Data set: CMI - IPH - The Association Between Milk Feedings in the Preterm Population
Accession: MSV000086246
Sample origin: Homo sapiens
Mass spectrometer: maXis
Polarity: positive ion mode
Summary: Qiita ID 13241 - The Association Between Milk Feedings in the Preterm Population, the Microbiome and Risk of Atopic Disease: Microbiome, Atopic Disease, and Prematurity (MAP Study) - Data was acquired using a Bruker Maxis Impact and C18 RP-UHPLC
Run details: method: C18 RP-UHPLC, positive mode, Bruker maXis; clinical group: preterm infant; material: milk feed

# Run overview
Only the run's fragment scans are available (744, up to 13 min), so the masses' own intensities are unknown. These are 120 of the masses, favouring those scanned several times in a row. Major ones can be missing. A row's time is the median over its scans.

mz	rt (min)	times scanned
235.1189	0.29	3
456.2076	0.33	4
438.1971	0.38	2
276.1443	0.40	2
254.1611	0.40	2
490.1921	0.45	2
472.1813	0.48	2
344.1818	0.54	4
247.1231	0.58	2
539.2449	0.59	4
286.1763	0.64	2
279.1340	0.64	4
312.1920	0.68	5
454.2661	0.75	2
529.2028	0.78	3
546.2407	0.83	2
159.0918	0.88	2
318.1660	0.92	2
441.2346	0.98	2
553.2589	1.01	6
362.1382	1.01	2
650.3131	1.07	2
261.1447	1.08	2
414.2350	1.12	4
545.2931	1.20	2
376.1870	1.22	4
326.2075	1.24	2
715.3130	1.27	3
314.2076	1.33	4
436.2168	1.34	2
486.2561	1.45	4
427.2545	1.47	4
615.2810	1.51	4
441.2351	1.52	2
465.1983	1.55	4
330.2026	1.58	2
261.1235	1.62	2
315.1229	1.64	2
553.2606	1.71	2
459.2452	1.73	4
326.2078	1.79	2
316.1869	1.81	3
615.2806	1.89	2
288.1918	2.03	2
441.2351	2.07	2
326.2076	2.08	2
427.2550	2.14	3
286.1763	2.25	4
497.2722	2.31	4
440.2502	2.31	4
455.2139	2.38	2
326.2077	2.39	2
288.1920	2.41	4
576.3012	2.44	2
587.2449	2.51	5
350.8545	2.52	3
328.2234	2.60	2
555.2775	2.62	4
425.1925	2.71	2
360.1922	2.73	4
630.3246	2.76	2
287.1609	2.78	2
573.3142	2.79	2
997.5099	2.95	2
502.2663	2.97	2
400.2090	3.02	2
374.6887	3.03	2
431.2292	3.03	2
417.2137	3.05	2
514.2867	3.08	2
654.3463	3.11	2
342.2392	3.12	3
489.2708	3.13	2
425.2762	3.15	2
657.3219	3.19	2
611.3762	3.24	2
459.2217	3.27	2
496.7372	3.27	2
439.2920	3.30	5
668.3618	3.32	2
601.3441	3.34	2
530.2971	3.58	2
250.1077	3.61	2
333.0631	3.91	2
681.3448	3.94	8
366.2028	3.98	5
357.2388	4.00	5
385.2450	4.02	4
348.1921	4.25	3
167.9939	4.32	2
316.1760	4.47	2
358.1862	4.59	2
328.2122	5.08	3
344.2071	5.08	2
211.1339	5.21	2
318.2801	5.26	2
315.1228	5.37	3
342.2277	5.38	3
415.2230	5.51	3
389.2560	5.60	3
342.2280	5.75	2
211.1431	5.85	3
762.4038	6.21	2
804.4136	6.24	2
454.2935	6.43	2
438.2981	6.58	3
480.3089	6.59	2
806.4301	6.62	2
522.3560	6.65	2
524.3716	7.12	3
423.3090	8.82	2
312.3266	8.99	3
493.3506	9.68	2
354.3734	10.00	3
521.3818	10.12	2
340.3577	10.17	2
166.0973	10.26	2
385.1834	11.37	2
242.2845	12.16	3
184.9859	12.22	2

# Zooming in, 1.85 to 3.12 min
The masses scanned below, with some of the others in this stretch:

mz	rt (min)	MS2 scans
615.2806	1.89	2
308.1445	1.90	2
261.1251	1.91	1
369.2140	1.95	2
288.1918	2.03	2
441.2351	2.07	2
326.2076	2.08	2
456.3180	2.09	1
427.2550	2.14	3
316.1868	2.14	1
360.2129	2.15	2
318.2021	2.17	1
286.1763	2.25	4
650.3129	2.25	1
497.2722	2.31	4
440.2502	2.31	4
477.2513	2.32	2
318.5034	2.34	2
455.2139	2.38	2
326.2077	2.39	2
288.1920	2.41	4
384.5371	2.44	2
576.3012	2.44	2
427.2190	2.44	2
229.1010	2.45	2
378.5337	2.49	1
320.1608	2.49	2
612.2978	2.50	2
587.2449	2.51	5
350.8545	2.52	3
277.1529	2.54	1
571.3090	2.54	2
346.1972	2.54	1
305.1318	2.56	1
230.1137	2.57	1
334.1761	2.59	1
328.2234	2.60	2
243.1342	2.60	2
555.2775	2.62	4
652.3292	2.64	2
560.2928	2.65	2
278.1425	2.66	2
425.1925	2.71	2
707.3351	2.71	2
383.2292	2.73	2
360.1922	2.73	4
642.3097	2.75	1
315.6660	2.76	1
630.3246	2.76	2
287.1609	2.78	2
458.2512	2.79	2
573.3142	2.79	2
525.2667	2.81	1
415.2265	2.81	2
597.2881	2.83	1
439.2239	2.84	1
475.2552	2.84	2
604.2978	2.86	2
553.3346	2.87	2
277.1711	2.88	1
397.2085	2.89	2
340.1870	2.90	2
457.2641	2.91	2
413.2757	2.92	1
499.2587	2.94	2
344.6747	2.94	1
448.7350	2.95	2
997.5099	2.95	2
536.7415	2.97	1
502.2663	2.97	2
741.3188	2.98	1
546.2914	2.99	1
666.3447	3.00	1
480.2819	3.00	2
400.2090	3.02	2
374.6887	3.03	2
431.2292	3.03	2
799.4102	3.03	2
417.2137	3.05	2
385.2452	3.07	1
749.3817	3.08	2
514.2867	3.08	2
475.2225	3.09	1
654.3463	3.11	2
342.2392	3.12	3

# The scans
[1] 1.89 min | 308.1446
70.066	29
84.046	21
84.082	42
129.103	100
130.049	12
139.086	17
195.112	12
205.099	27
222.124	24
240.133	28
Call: Fragments with one fitting formula: 129.103 C6H13N2O+.

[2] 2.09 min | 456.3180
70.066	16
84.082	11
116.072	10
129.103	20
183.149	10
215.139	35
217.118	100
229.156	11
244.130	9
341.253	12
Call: No confident match or formula.

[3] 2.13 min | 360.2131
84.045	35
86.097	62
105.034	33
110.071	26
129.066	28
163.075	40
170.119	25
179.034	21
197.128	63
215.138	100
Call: Ion C16H30N3O6+, likely [M+H]+ of C16H29N3O6; structure open. Estimated probability 0.95.
Chance of each structure for C16H29N3O6 [M+H]+: 12% Glu-Ile-Val, CCC(C)C(NC(=O)C(N)CCC(=O)O)C(=O)NC(C(=O)O)C(C)C; 8% Glu-Leu-Val, CC(C)CC(NC(=O)C(N)CCC(=O)O)C(=O)NC(C(=O)O)C(C)C; 80% none of these
Assigned peaks: 84.045 = C4H6NO+; 86.097 = C5H12N+; 105.034 = C7H5O+; 110.071 = C5H8N3+; 129.066 = C5H9N2O2+; 163.075 = C10H11O2+; 179.034 = C9H7O4+; 197.128 = C10H17N2O2+

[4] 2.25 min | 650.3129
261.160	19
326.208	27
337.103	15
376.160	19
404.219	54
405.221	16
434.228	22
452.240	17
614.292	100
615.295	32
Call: Mass differences fit 2 H2O to 614.292, C12H20O10 to 326.208.

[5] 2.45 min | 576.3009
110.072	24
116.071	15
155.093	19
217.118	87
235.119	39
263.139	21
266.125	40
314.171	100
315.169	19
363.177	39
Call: Fragments with one fitting formula: 155.093 C6H11N4O+, 116.071 C5H10NO2+, 110.072 C5H8N3+.

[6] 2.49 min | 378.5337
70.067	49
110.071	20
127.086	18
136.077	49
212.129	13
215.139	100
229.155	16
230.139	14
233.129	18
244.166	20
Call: Fragments with one fitting formula: 127.086 C6H11N2O+, 110.071 C5H8N3+.

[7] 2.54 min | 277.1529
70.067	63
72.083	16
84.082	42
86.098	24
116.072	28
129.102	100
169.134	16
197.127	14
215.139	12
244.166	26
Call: Tentative composition C13H22N2NaO3+. Another ion of the same compound would help confirm this. Estimated probability 0.88.
Assigned peaks: 84.082 = C5H10N+; 129.102 = C6H13N2O+; 169.134 = C9H17N2O+; 197.127 = C8H18N2NaO2+ (C5H4O lost); 215.139 = C10H19N2O3+ (C3H3Na lost)

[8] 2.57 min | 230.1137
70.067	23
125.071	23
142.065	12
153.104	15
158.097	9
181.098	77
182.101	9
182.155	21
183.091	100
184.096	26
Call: Tentative composition C9H16N3O4+. The call may need more than this one scan. Some main peaks are unassigned, so the spectrum may be mixed.

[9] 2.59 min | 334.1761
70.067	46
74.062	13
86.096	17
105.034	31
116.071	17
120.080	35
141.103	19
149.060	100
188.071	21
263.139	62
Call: Fragments with one fitting formula: 141.103 C7H13N2O+, 116.071 C5H10NO2+, 86.096 C5H12N+.

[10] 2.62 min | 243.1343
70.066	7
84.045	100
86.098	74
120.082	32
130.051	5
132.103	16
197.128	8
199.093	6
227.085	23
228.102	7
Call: Ion C11H19N2O4+, likely [M+H]+ of C11H18N2O4; structure open. Estimated probability 0.80. Class: Carboxylic acids and derivatives. A better scan would help confirm this.
Chance of each structure for C11H18N2O4 [M+H]+: 21% Pyroglutamylleucine, CC(C)CC(NC(=O)C1CCC(=O)N1)C(=O)O; 79% none of these
Assigned peaks: 84.045 = C4H6NO+; 86.098 = C5H12N+; 120.082 = C8H10N+; 130.051 = C5H8NO3+; 132.103 = C6H14NO2+; 197.128 = C10H17N2O2+ (CH2O2 lost)

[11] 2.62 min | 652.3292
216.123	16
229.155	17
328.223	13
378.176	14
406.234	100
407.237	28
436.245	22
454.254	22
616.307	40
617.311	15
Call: Mass differences fit 2 H2O to 616.307, C12H20O10 to 328.223.

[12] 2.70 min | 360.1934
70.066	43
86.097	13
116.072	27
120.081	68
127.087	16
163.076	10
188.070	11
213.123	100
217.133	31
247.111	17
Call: [M+H]+ of C19H25N3O4; probably Phe-Pro-Pro, NC(Cc1ccccc1)C(=O)N1CCCC1C(=O)N1CCCC1C(=O)O or a near isomer. Estimated probability 0.77.
Assigned peaks: 86.097 = C5H12N+; 120.081 = C8H10N+; 127.087 = C6H11N2O+; 163.076 = C10H11O2+; 213.123 = C10H17N2O3+; 217.133 = C13H17N2O+; 247.111 = C16H13N3+•

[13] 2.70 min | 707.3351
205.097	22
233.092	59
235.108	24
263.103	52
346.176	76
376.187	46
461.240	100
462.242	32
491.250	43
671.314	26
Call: Mass differences fit 2 H2O to 671.314.

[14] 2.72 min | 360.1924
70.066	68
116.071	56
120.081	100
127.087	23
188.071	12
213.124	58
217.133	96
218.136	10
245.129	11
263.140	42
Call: [M+H]+ of C19H25N3O4; a weak lead is Pro-Phe-Pro, O=C(NC(Cc1ccccc1)C(=O)N1CCCC1C(=O)O)C1CCCN1 or something close to it. Estimated probability 0.54. Class: Polypeptides.
Assigned peaks: 116.071 = C5H10NO2+; 120.081 = C8H10N+; 127.087 = C6H11N2O+; 188.071 = C11H10NO2+; 213.124 = C10H17N2O3+; 217.133 = C13H17N2O+; 245.129 = C14H17N2O2+; 263.140 = C14H19N2O3+ (C5H7NO lost)

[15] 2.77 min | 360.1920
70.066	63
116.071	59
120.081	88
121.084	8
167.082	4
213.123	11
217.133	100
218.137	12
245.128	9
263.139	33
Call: [M+H]+ of C19H25N3O4; a weak lead is Pro-Phe-Pro, O=C(NC(Cc1ccccc1)C(=O)N1CCCC1C(=O)O)C1CCCN1 or something close to it. Estimated probability 0.56. Class: Polypeptides.
Assigned peaks: 116.071 = C5H10NO2+; 120.081 = C8H10N+; 167.082 = C8H11N2O2+; 213.123 = C10H17N2O3+; 217.133 = C13H17N2O+; 263.139 = C14H19N2O3+ (C5H7NO lost)

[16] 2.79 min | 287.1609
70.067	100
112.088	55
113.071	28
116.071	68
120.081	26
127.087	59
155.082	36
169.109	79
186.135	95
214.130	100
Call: Fragments with one fitting formula: 169.109 C7H13N4O+, 155.082 C7H11N2O2+, 127.087 C6H11N2O+, 120.081 C8H10N+, 116.071 C5H10NO2+, 113.071 C5H9N2O+, 112.088 C5H10N3+.

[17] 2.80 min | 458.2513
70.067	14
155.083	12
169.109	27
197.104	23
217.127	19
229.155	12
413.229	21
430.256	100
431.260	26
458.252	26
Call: Tentative composition C22H32N7O4+. Estimated probability 0.69.
Chance of each structure for C22H31N7O4 [M+H]+: 8% N=C(N)NCCCC1NC(=O)CNC(=O)C2CCCN2C(=O)C(Cc2ccccc2)NC1=O (in silico); 4% N=C(N)NCCCC1NC(=O)C2CCCN2C(=O)C(Cc2ccccc2)NC(=O)CNC1=O (in silico); 88% none of these
Assigned peaks: 169.109 = C7H13N4O+; 197.104 = C8H13N4O2+; 229.155 = C11H21N2O3+; 413.229 = C21H29N6O3+ (CH3NO lost); 430.256 = C21H32N7O3+ (CO lost); 458.252 = C22H32N7O4+ (precursor)

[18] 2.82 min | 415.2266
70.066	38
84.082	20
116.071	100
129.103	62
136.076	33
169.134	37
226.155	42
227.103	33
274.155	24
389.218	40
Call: Fragments with one fitting formula: 169.134 C9H17N2O+, 136.076 C8H10NO+, 129.103 C6H13N2O+, 116.071 C5H10NO2+.

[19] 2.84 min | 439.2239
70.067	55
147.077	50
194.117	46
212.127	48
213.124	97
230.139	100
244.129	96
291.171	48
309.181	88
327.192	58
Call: Fragments with one fitting formula: 147.077 C5H11N2O3+.

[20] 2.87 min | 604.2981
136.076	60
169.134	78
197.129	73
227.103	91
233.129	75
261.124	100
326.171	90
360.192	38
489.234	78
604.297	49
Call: [M+H]+ of C29H41N5O9; probably beta-casochemotide-1, CC(C)C(NC(=O)C1CCCN1C(=O)C(N)Cc1ccc(O)cc1)C(=O)NC(CCC(=O)O)C(=O)N1CCCC1C(=O)O or a near isomer. Estimated probability 0.74. Class: Polypeptides.
Assigned peaks: 136.076 = C8H10NO+; 169.134 = C9H17N2O+; 197.129 = C10H17N2O2+; 227.103 = C10H15N2O4+; 233.129 = C13H17N2O2+; 261.124 = C14H17N2O3+; 326.171 = C15H24N3O5+; 360.192 = C19H26N3O4+; 489.234 = C24H33N4O7+; 604.297 = C29H42N5O9+ (precursor)

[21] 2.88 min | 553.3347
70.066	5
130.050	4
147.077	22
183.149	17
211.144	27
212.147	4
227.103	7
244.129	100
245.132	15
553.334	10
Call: [M+H]+ of C26H44N6O7; a weak lead is CC(C)CC(N)C(=O)N1CCCC1C(=O)NC(C(=O)N1CCCC1C(=O)NC(CCC(N)=O)C(=O)O)C(C)C or something close to it. Estimated probability 0.54.
Assigned peaks: 130.050 = C5H8NO3+; 147.077 = C5H11N2O3+; 183.149 = C10H19N2O+; 211.144 = C11H19N2O2+; 227.103 = C10H15N2O4+; 244.129 = C10H18N3O4+; 553.334 = C26H45N6O7+ (precursor)

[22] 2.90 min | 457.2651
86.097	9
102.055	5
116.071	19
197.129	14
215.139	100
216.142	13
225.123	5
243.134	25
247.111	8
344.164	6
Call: Ion C21H37N4O7+, likely [M+H]+ of C21H36N4O7; structure open. Estimated probability 0.81. Class: Carboxylic acids and derivatives. A better scan would help confirm this.
Chance of each structure for C21H36N4O7 [M+H]+: 6% CCC(C)C(NC(=O)C(N)CCC(=O)O)C(=O)NC(C(=O)N1CCCC1C(=O)O)C(C)C (in silico); 5% CC(C)CC(NC(=O)C(N)CCC(=O)O)C(=O)NC(C(=O)N1CCCC1C(=O)O)C(C)C (in silico); 89% none of these
Assigned peaks: 86.097 = C5H12N+; 102.055 = C4H8NO2+; 116.071 = C5H10NO2+; 197.129 = C10H17N2O2+; 215.139 = C10H19N2O3+; 225.123 = C11H17N2O3+; 243.134 = C11H19N2O4+

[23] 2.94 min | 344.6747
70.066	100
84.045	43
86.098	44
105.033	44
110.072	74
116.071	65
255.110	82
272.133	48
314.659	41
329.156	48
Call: Fragments with one fitting formula: 110.072 C5H8N3+, 105.033 C7H5O+.

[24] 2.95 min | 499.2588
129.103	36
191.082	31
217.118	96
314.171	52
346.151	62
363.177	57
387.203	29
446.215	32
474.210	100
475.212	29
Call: Fragments with one fitting formula: 129.103 C6H13N2O+.

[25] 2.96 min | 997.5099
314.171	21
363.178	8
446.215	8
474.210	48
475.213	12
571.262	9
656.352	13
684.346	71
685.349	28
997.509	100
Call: Ion C46H69N12O13+, likely [M+H]+ of C46H68N12O13; structure open. Estimated probability 0.73.
Chance of each structure for C46H68N12O13 [M+H]+: 8% CC(C)CC(NC(=O)C1CCCN1C(=O)C(CCC(N)=O)NC(=O)C(Cc1cnc[nH]1)NC(=O)C1CCCN1C(=O)C1CCC(=O)N1)C(=O)N1CCCC1C(=O)N1CCCC1C(=O)NC(C(=O)O)C(C)O (in silico); 3% CCC(C)C(NC(=O)C1CCCN1C(=O)C(CCC(N)=O)NC(=O)C(Cc1cnc[nH]1)NC(=O)C1CCCN1C(=O)C1CCC(=O)N1)C(=O)N1CCCC1C(=O)N1CCCC1C(=O)NC(C(=O)O)C(C)O (in silico); 89% none of these
Assigned peaks: 314.171 = C14H24N3O5+; 997.509 = C46H69N12O13+ (precursor)

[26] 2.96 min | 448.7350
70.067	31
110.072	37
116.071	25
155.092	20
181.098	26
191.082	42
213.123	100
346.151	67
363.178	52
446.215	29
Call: Fragments with one fitting formula: 116.071 C5H10NO2+.

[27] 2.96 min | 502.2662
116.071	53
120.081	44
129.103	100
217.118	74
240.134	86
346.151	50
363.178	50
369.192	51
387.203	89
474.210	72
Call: Ion C25H36N5O6+, likely [M+H]+ of C25H35N5O6; structure open. Estimated probability 0.99.
Assigned peaks: 116.071 = C5H10NO2+; 120.081 = C8H10N+; 129.103 = C6H13N2O+; 217.118 = C9H17N2O4+; 240.134 = C11H18N3O3+; 346.151 = C16H20N5O4+; 369.192 = C20H25N4O3+; 387.203 = C20H27N4O4+

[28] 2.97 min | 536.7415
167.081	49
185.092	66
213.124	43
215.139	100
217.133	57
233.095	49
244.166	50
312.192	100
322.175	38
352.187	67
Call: Unassigned.

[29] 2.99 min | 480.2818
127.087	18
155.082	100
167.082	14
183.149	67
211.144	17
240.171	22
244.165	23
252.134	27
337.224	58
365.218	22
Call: [M+H]+ of C23H37N5O6; a weak lead is CCC(C)C(NC(=O)C1CCCN1C(=O)CNC(=O)C1CCCN1)C(=O)N1CCCC1C(=O)O or something close to it. Estimated probability 0.55. Class: Polypeptides.
Assigned peaks: 127.087 = C6H11N2O+; 155.082 = C7H11N2O2+; 167.082 = C8H11N2O2+; 183.149 = C10H19N2O+; 211.144 = C11H19N2O2+; 240.171 = C12H22N3O2+; 244.165 = C11H22N3O3+; 252.134 = C12H18N3O3+; 337.224 = C17H29N4O3+; 365.218 = C18H29N4O4+

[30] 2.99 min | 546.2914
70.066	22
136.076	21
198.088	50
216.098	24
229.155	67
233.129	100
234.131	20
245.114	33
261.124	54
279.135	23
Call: Fragments with one fitting formula: 136.076 C8H10NO+.

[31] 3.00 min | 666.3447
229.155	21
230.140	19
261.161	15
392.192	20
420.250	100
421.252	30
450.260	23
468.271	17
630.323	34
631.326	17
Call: Mass differences fit 2 H2O to 630.323.

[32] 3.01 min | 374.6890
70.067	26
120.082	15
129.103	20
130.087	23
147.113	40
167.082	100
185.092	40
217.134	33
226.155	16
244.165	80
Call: Fragments with one fitting formula: 167.082 C8H11N2O2+, 147.113 C6H15N2O2+, 130.087 C6H12NO2+.

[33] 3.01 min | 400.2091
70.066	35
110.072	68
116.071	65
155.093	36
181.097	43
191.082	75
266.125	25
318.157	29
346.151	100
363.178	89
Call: Fragments with one fitting formula: 155.093 C6H11N4O+, 116.071 C5H10NO2+, 110.072 C5H8N3+.

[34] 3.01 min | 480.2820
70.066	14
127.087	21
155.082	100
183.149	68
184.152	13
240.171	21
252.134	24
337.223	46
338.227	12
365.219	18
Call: [M+H]+ of C23H37N5O6; a weak lead is CCC(C)C(NC(=O)C1CCCN1C(=O)CNC(=O)C1CCCN1)C(=O)N1CCCC1C(=O)O or something close to it. Estimated probability 0.55. Class: Polypeptides.
Assigned peaks: 70.066 = C4H8N+; 127.087 = C6H11N2O+; 155.082 = C7H11N2O2+; 183.149 = C10H19N2O+; 240.171 = C12H22N3O2+; 252.134 = C12H18N3O3+; 337.223 = C17H29N4O3+; 365.219 = C18H29N4O4+

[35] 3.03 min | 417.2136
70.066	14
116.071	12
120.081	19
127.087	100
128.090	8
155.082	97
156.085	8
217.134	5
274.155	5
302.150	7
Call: Ion C21H29N4O5+, likely [M+H]+ of C21H28N4O5; structure open. Estimated probability 0.99. Class: Polypeptides.
Chance of each structure for C21H28N4O5 [M+H]+: 21% NCC(=O)N1CCCC1C(=O)NC(Cc1ccccc1)C(=O)N1CCCC1C(=O)O (in silico); 79% none of these
Assigned peaks: 116.071 = C5H10NO2+; 120.081 = C8H10N+; 127.087 = C6H11N2O+; 155.082 = C7H11N2O2+; 217.134 = C13H17N2O+; 274.155 = C15H20N3O2+; 302.150 = C16H20N3O3+

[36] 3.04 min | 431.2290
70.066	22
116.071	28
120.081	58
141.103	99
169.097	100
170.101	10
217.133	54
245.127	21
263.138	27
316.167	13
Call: Ion C22H31N4O5+, likely [M+H]+ of C22H30N4O5; structure open. Estimated probability 1.00. Class: Polypeptides.
Chance of each structure for C22H30N4O5 [M+H]+: 22% CC(N)C(=O)N1CCCC1C(=O)NC(Cc1ccccc1)C(=O)N1CCCC1C(=O)O (in silico); 78% none of these
Assigned peaks: 116.071 = C5H10NO2+; 120.081 = C8H10N+; 141.103 = C7H13N2O+; 169.097 = C8H13N2O2+; 217.133 = C13H17N2O+; 316.167 = C19H24O4+•

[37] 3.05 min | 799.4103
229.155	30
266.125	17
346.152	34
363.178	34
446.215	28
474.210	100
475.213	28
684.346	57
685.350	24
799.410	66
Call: Tentative composition C37H55N10O10+. Estimated probability 0.65.
Assigned peaks: 229.155 = C11H21N2O3+; 266.125 = C11H16N5O3+; 346.152 = C16H20N5O4+; 684.346 = C32H46N9O8+; 799.410 = C37H55N10O10+ (precursor)

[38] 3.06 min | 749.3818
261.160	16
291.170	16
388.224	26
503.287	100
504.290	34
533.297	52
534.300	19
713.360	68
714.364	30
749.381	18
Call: Mass differences fit 2 H2O to 713.360. Formula candidates: C33H57N4O15+ 0.14.

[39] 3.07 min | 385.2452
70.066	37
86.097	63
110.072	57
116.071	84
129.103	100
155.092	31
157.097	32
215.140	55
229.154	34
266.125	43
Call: Ion C18H33N4O5+, likely [M+H]+ of C18H32N4O5; structure open. Estimated probability 0.95.
Assigned peaks: 86.097 = C5H12N+; 110.072 = C5H8N3+; 116.071 = C5H10NO2+; 129.103 = C6H13N2O+; 157.097 = C7H13N2O2+; 215.140 = C10H19N2O3+

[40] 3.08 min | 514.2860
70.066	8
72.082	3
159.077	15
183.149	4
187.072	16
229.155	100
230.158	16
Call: Ion formula C23H40N5O8+; adduct and structure open. Estimated probability 0.99.
Assigned peaks: 159.077 = C6H11N2O3+; 183.149 = C10H19N2O+; 187.072 = C7H11N2O4+; 229.155 = C11H21N2O3+

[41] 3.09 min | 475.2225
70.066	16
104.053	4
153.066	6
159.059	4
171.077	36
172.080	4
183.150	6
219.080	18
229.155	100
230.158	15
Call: Ion formula C20H35N4O7S+; adduct and structure open. Estimated probability 1.00.
Assigned peaks: 153.066 = C7H9N2O2+; 159.059 = C6H11N2OS+; 171.077 = C7H11N2O3+; 183.150 = C10H19N2O+; 219.080 = C8H15N2O3S+; 229.155 = C11H21N2O3+

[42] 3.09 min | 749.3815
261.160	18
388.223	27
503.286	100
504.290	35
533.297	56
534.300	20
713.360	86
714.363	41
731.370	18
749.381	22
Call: C32H52F3N8O9+ fits the precursor's mass; [M+H]+ of C32H51F3N8O9. Structure not assigned.
Assigned peaks: 388.223 = C21H30N3O4+; 713.360 = C32H48F3N8O7+ (2 H2O lost); 731.370 = C32H50F3N8O8+ (H2O lost); 749.381 = C32H52F3N8O9+ (precursor)

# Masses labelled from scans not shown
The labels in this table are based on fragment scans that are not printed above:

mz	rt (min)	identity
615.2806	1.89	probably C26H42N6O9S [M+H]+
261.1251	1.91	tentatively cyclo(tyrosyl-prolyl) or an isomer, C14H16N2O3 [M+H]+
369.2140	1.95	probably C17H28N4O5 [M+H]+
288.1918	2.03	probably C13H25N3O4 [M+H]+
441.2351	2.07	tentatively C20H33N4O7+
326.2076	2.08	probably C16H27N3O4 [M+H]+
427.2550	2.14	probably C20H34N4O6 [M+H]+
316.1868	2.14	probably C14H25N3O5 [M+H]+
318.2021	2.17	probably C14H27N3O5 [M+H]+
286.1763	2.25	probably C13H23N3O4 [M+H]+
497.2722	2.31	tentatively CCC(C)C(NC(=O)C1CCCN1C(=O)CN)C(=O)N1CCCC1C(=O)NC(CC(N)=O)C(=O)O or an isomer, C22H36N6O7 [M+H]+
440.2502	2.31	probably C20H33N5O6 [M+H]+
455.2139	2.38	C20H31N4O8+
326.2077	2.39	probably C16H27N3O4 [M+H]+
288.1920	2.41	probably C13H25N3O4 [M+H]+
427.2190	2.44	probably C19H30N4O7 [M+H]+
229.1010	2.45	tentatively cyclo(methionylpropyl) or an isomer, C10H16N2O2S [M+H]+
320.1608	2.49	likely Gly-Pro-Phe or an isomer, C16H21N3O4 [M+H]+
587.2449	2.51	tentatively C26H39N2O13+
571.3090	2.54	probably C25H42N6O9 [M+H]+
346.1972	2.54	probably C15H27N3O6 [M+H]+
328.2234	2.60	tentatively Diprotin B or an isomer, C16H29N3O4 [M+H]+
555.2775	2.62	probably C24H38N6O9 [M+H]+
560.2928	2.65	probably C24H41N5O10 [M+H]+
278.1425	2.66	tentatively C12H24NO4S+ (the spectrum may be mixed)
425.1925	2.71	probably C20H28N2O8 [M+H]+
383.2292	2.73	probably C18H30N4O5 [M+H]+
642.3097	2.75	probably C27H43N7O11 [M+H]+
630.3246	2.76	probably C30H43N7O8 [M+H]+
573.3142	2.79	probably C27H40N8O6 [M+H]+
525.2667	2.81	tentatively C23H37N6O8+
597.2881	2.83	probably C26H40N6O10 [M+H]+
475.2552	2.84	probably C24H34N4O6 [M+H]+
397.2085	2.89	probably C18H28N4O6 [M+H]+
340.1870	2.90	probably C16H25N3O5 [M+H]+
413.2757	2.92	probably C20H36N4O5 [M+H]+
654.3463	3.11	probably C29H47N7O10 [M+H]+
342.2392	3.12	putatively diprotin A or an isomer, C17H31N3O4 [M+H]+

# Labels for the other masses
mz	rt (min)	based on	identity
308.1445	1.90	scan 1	unknown
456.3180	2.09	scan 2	unknown
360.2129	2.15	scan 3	probably C16H29N3O6 [M+H]+
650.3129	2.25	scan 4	unknown
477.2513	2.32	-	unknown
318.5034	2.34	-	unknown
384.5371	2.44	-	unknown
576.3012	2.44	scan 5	unknown
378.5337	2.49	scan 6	unknown
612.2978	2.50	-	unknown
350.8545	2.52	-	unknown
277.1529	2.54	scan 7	tentatively C13H22N2NaO3+
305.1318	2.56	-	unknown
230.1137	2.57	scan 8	tentatively C9H16N3O4+ (the spectrum may be mixed)
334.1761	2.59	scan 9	unknown
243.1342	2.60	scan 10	probably C11H18N2O4 [M+H]+
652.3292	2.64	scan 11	unknown
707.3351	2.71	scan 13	unknown
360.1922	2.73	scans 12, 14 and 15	likely Phe-Pro-Pro or an isomer, C19H25N3O4 [M+H]+
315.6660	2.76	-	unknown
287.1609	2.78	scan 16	unknown
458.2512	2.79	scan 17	tentatively C22H32N7O4+
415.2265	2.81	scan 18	unknown
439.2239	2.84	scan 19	unknown
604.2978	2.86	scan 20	likely beta-casochemotide-1 or an isomer, C29H41N5O9 [M+H]+
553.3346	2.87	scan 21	tentatively CC(C)CC(N)C(=O)N1CCCC1C(=O)NC(C(=O)N1CCCC1C(=O)NC(CCC(N)=O)C(=O)O)C(C)C or an isomer, C26H44N6O7 [M+H]+
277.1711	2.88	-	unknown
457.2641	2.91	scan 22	probably C21H36N4O7 [M+H]+
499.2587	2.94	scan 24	unknown
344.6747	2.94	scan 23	unknown
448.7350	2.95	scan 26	unknown
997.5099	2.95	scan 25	probably C46H68N12O13 [M+H]+
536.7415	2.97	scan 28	unknown
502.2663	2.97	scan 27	probably C25H35N5O6 [M+H]+
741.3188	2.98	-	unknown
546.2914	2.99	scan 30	unknown
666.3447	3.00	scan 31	unknown
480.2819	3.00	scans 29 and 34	tentatively CCC(C)C(NC(=O)C1CCCN1C(=O)CNC(=O)C1CCCN1)C(=O)N1CCCC1C(=O)O or an isomer, C23H37N5O6 [M+H]+
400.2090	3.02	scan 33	unknown
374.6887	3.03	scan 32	unknown
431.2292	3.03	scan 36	probably C22H30N4O5 [M+H]+
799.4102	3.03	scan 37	tentatively C37H55N10O10+
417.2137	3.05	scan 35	probably C21H28N4O5 [M+H]+
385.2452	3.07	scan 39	probably C18H32N4O5 [M+H]+
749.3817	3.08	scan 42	probably C32H51F3N8O9 [M+H]+
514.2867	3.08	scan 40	C23H40N5O8+
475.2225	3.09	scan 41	C20H35N4O7S+